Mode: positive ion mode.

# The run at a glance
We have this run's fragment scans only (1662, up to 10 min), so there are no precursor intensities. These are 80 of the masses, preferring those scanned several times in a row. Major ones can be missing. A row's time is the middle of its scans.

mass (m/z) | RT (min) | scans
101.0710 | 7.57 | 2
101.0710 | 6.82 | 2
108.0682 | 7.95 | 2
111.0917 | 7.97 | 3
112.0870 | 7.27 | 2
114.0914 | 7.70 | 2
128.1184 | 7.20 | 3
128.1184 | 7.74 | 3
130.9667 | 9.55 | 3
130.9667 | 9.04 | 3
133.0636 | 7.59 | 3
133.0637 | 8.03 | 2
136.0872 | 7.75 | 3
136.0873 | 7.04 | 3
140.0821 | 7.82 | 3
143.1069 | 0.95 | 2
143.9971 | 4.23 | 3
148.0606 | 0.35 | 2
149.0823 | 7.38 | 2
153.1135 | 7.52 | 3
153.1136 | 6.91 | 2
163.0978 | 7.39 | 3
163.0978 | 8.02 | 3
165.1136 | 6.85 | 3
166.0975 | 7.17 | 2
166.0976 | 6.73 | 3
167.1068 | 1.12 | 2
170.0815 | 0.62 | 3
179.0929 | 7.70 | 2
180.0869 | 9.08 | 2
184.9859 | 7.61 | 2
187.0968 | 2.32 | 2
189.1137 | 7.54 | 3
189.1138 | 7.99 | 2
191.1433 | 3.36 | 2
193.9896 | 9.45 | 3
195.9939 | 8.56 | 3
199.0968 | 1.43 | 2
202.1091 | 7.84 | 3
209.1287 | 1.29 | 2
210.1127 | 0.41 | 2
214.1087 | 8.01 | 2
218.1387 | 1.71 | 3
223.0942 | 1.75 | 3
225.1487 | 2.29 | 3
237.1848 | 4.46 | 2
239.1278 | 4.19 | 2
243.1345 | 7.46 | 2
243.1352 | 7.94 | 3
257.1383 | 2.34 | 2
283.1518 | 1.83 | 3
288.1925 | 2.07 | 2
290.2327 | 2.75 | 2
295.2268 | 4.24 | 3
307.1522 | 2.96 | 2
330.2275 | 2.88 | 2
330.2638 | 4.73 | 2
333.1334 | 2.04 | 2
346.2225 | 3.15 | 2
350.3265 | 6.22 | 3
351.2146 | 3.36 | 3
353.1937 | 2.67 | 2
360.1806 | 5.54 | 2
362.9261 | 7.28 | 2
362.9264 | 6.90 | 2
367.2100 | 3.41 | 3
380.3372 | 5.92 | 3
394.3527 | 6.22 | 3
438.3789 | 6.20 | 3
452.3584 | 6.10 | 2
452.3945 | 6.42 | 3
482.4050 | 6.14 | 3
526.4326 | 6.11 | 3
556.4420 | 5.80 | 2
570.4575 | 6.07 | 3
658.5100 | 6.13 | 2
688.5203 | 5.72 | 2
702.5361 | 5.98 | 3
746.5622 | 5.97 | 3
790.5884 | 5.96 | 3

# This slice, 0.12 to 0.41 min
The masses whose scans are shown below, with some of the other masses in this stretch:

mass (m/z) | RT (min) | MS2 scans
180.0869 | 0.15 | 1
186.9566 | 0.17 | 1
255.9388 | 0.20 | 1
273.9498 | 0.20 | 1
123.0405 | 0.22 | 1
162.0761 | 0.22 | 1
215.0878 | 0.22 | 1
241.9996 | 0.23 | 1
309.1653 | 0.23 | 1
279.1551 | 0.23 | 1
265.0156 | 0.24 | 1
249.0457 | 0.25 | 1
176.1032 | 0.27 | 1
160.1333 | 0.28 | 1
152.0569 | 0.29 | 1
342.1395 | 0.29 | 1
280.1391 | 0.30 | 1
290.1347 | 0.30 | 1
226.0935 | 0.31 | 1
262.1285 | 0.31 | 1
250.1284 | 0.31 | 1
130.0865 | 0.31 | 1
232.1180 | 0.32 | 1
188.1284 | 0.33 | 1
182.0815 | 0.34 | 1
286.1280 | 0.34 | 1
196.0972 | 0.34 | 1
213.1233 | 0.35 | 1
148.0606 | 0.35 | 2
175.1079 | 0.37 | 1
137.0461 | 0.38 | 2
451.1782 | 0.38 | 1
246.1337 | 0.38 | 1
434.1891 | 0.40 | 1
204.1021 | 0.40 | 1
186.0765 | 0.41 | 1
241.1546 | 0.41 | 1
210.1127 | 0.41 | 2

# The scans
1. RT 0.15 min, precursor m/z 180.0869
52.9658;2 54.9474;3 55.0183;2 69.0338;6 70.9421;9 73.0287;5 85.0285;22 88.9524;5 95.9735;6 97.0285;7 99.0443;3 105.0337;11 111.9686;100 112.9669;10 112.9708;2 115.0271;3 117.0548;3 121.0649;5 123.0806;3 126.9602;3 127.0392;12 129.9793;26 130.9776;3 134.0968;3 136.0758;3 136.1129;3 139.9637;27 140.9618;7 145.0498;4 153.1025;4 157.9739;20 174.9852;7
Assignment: Ion formula probably C6H14NO5+. Much of the strong signal is not assigned to this ion.

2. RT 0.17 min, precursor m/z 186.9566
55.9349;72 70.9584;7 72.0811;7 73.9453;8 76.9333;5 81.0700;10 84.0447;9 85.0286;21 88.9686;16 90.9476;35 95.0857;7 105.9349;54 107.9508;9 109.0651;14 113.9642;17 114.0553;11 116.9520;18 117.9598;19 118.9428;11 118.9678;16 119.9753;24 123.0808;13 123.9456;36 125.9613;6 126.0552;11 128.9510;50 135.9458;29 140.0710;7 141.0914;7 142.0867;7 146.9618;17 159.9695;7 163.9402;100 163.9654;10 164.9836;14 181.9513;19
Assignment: Likely inorganic or metal-containing ion.

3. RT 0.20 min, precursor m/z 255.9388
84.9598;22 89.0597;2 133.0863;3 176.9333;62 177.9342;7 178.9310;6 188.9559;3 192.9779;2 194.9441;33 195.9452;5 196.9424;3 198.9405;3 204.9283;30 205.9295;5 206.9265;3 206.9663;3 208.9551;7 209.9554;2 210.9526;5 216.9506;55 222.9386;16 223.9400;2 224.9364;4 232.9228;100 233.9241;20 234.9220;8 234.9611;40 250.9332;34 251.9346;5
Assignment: Likely inorganic or metal-containing ion.

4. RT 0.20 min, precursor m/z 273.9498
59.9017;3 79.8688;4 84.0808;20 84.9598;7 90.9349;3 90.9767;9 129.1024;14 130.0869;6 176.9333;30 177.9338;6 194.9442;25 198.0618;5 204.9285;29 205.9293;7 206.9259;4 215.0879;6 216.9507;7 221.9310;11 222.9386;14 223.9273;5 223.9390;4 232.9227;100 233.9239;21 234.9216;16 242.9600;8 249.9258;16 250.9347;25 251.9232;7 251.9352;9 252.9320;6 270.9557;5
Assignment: Likely inorganic or metal-containing ion.

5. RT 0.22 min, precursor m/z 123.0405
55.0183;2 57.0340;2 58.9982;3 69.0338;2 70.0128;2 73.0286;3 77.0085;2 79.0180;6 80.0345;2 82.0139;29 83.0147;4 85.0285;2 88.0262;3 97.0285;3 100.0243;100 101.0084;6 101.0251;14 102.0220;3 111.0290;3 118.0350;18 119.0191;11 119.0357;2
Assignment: Probably not a sample metabolite as such: magnesium adduct ion, MgC4H7N2O+.

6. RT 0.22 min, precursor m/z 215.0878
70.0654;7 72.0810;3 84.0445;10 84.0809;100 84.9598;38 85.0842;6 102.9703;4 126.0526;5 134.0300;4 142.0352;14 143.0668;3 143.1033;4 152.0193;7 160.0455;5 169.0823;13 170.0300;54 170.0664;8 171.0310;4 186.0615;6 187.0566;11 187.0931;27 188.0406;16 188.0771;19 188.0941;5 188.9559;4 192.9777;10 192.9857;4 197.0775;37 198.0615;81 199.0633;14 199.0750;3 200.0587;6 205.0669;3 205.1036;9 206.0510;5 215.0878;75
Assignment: Losses from the precursor: NH3 to 198.0615, H2O to 197.0775, CO to 187.0931, C2H7N to 170.0300. Formula: undetermined. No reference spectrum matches.

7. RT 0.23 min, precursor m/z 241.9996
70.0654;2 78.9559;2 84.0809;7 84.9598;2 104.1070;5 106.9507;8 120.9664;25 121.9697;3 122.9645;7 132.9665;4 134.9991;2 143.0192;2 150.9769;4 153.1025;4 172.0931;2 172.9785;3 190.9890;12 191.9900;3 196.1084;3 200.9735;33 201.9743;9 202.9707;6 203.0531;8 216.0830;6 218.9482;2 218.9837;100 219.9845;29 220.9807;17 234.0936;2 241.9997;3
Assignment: Likely inorganic or metal-containing ion.

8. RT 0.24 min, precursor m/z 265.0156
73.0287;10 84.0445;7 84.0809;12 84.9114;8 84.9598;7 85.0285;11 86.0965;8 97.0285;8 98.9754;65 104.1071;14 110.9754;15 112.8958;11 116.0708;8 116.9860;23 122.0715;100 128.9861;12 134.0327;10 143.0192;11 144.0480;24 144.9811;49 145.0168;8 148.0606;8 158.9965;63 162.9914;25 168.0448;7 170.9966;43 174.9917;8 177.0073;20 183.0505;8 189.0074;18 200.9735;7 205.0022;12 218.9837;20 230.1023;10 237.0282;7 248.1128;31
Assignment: Likely metal adduct ion.

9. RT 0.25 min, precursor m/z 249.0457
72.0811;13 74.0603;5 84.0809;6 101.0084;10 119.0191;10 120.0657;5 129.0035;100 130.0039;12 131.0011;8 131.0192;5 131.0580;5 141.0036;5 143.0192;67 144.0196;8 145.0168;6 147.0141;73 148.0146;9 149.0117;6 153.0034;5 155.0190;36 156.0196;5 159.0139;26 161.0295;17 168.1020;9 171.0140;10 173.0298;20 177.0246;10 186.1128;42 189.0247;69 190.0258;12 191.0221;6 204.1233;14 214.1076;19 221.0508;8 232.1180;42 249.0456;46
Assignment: Losses from the precursor: C2H4O2 to 189.0247. Formula: undetermined. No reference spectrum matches.

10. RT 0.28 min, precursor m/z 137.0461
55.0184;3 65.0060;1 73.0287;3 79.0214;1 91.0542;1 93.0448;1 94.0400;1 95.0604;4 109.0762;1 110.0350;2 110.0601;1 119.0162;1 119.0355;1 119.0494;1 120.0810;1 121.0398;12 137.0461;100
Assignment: Composition C5H5N4O+; not identified further.

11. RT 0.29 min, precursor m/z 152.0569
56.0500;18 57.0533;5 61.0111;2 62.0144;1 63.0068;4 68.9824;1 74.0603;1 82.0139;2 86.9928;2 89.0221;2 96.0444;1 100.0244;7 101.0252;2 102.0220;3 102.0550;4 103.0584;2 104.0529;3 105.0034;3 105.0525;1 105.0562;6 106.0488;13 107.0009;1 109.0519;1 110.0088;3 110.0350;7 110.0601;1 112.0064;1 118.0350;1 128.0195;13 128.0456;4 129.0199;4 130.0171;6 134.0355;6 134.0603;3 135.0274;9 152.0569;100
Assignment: Composition C5H6N5O+; not identified further. May be an in-source fragment.

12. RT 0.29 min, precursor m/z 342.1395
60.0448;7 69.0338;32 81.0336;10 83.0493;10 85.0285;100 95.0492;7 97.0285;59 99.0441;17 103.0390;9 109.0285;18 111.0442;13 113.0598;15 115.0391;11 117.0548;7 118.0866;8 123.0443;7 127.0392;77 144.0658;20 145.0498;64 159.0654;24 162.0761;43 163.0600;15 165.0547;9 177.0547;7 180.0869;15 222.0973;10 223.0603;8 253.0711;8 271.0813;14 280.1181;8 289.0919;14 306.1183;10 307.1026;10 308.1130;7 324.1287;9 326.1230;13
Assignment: Ion C12H24NO10+, likely [M+H]+ of C12H23NO10; structure open.
Peak assignments: 60.0448: C2H6NO+ | 69.0338: C4H5O+ | 81.0336: C5H5O+ | 83.0493: C5H7O+ | 85.0285: C4H5O2+ | 95.0492: C6H7O+ | 97.0285: C5H5O2+ | 99.0441: C5H7O2+ | 103.0390: C4H7O3+ | 109.0285: C6H5O2+ | 111.0442: C6H7O2+ | 113.0598: C6H9O2+ | 115.0391: C5H7O3+ | 117.0548: C5H9O3+ | 118.0866: C5H12NO2+ | 123.0443: C7H7O2+ | 127.0392: C6H7O3+ | 144.0658: C6H10NO3+ | 145.0498: C6H9O4+ | 159.0654: C7H11O4+ | 162.0761: C6H12NO4+ | 163.0600: C6H11O5+ | 165.0547: C9H9O3+ | 177.0547: C10H9O3+ | 180.0869: C6H14NO5+ | 222.0973: C8H16NO6+ | 223.0603: C11H11O5+ | 253.0711: C12H13O6+ | 271.0813: C12H15O7+ | 289.0919: C12H17O8+ (2 H2O + NH3 lost) | 306.1183: C12H20NO8+ (2 H2O lost) | 307.1026: C12H19O9+ (H2O + NH3 lost) | 324.1287: C12H22NO9+ (H2O lost)

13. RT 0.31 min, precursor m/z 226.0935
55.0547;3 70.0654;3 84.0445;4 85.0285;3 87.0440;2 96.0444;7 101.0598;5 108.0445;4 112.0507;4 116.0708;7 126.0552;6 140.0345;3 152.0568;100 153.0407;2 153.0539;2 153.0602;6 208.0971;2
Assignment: Tentatively Acyclovir, Nc1nc(O)c2ncn(COCCO)c2n1 (C8H11N5O3, [M+H]+). Class: Imidazopyrimidines.
Peak assignments: 96.0444: C5H6NO+ | 101.0598: C5H9O2+ | 112.0507: C4H6N3O+ | 116.0708: C5H10NO2+ | 126.0552: C6H8NO2+ | 152.0568: C5H6N5O+ (C3H6O2 lost)
Candidates for C8H11N5O3 [M+H]+, with the chance of each: Acyclovir, Nc1nc(O)c2ncn(COCCO)c2n1, p=0.67 | 2-amino-7-(2-hydroxyethoxymethyl)-1H-purin-6-one, Nc1nc2ncn(COCCO)c2c(=O)[nH]1, p=0.10 | 2-amino-1-(2-hydroxyethoxymethyl)-7H-purin-6-one, Nc1nc2nc[nH]c2c(=O)n1COCCO, p=0.03 | something else, p=0.20

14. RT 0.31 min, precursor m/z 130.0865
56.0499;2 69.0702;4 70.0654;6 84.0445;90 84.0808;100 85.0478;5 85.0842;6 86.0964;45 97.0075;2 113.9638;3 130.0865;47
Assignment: Tentatively Pipecolic acid, O=C(O)C1CCCCN1 (C6H11NO2, [M+H]+). Class: Carboxylic acids and derivatives.
Peak assignments: 69.0702: C5H9+ (CH3NO2 lost) | 70.0654: C4H8N+ (C2H4O2 lost) | 84.0445: C4H6NO+ (C2H6O lost) | 84.0808: C5H10N+ (CH2O2 lost) | 86.0964: C5H12N+ (CO2 lost) | 130.0865: C6H12NO2+ precursor
Candidates for C6H11NO2 [M+H]+, with the chance of each: Pipecolic acid, O=C(O)C1CCCCN1, p=0.68 | something else, p=0.32

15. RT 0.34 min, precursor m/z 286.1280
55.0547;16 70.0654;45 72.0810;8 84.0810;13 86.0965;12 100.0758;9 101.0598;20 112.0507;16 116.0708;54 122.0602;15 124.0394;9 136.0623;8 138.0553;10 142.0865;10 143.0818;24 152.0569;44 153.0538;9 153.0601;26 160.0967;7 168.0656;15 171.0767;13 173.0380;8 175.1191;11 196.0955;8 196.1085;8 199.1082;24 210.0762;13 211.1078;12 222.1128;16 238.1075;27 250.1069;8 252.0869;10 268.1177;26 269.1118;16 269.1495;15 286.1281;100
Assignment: Losses from the precursor: H2O to 268.1177, 2 H2O to 250.1069, CH2O2 + H2O to 222.1128. Low-mass fragments fit 168.0656 C8H10NO3+, 160.0967 C7H14NO3+, 143.0818 C6H11N2O2+, 142.0865 C7H12NO2+, 138.0553 C7H8NO2+, 136.0623 C5H6N5+, 124.0394 C6H6NO2+, 122.0602 C7H8NO+, 116.0708 C5H10NO2+, 112.0507 C4H6N3O+, 101.0598 C5H9O2+, 100.0758 C5H10NO+, 86.0965 C5H12N+, 84.0810 C5H10N+, 72.0810 C4H10N+, 70.0654 C4H8N+, 55.0547 C4H7+. Often a marker: 86.0965 (leucine or isoleucine immonium), 84.0810 (lysine or pipecolate immonium), 70.0654 (proline immonium); isomers are possible. Formula: undetermined. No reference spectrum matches.

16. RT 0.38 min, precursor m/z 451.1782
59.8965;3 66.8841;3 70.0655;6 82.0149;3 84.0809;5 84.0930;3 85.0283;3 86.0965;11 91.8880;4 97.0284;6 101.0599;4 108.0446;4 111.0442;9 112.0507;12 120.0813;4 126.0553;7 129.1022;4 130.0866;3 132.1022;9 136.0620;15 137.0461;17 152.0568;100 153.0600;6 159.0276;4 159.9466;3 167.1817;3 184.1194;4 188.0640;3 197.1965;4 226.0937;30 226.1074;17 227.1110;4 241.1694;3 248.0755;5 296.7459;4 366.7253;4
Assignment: Elutes with scan 13, and together they fit one molecule, C8H11N5O3, as [M+H]+ there and [2M+H]+ here. Going by this scan only: Low-mass fragments fit 137.0461 C5H5N4O+, 136.0620 C5H6N5+, 132.1022 C6H14NO2+, 126.0553 C6H8NO2+, 112.0507 C4H6N3O+, 111.0442 C6H7O2+, 97.0284 C5H5O2+, 86.0965 C5H12N+, 70.0655 C4H8N+. Often a marker: 136.0620 (protonated adenine); isomers are possible. Formula: undetermined. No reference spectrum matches.

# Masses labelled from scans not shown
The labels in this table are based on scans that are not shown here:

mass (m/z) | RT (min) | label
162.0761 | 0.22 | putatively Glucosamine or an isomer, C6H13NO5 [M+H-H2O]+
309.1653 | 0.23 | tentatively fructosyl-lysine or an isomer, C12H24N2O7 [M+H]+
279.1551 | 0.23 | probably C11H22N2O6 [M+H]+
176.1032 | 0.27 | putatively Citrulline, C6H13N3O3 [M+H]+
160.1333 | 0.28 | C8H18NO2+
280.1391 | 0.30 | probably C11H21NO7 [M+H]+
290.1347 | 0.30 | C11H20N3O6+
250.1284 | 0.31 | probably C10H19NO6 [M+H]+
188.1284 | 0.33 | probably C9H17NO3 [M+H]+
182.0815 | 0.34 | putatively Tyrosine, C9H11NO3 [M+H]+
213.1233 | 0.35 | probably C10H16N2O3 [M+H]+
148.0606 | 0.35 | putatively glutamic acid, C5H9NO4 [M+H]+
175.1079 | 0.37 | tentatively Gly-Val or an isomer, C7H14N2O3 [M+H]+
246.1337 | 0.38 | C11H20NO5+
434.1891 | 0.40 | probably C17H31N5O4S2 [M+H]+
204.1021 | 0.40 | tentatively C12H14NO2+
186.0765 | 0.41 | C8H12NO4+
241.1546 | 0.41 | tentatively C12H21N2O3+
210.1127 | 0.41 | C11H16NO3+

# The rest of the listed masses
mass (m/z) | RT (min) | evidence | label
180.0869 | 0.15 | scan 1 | tentatively C6H14NO5+ (the spectrum may be mixed)
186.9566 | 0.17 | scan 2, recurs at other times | probably an inorganic or metal-containing ion (perhaps background, or a peak's tail)
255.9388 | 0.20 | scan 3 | probably an inorganic or metal-containing ion
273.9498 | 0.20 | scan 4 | probably an inorganic or metal-containing ion
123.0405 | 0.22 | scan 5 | probably a magnesium adduct ion
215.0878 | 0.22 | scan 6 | unknown
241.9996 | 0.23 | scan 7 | probably an inorganic or metal-containing ion
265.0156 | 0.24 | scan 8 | probably a metal adduct ion
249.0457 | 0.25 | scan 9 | unknown
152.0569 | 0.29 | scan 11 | probably C5H6N5O+
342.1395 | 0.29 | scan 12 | probably C12H23NO10 [M+H]+
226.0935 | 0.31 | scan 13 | tentatively Acyclovir, C8H11N5O3 [M+H]+
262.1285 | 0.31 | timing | probably [M+H-NH3]+ of the molecule that gives 279.1551 (C11H22N2O6)
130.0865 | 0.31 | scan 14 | tentatively Pipecolic acid, C6H11NO2 [M+H]+
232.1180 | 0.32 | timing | probably [M+H-H2O]+ of the molecule that gives 250.1284 (C10H19NO6)
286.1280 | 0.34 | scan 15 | unknown
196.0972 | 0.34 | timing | probably [M+H-NH3]+ of the molecule that gives 213.1233 (C10H16N2O3)
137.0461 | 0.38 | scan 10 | probably C5H5N4O+
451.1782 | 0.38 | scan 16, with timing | probably [2M+H]+ of the molecule that gives 226.0935 (tentatively Acyclovir)

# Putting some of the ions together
- At 0.23 min, 2 masses probably come from one molecule, C11H22N2O6: 279.1551 [M+H]+ and 262.1285 [M+H-NH3]+.
- At 0.31 min, 2 masses probably come from one molecule, tentatively Acyclovir (C8H11N5O3): 226.0935 [M+H]+ and 451.1782 [2M+H]+.
- At 0.31 min, 2 masses probably come from one molecule, C10H19NO6: 250.1284 [M+H]+ and 232.1180 [M+H-H2O]+.
- At 0.35 min, 2 masses probably come from one molecule, C10H16N2O3: 213.1233 [M+H]+ and 196.0972 [M+H-NH3]+.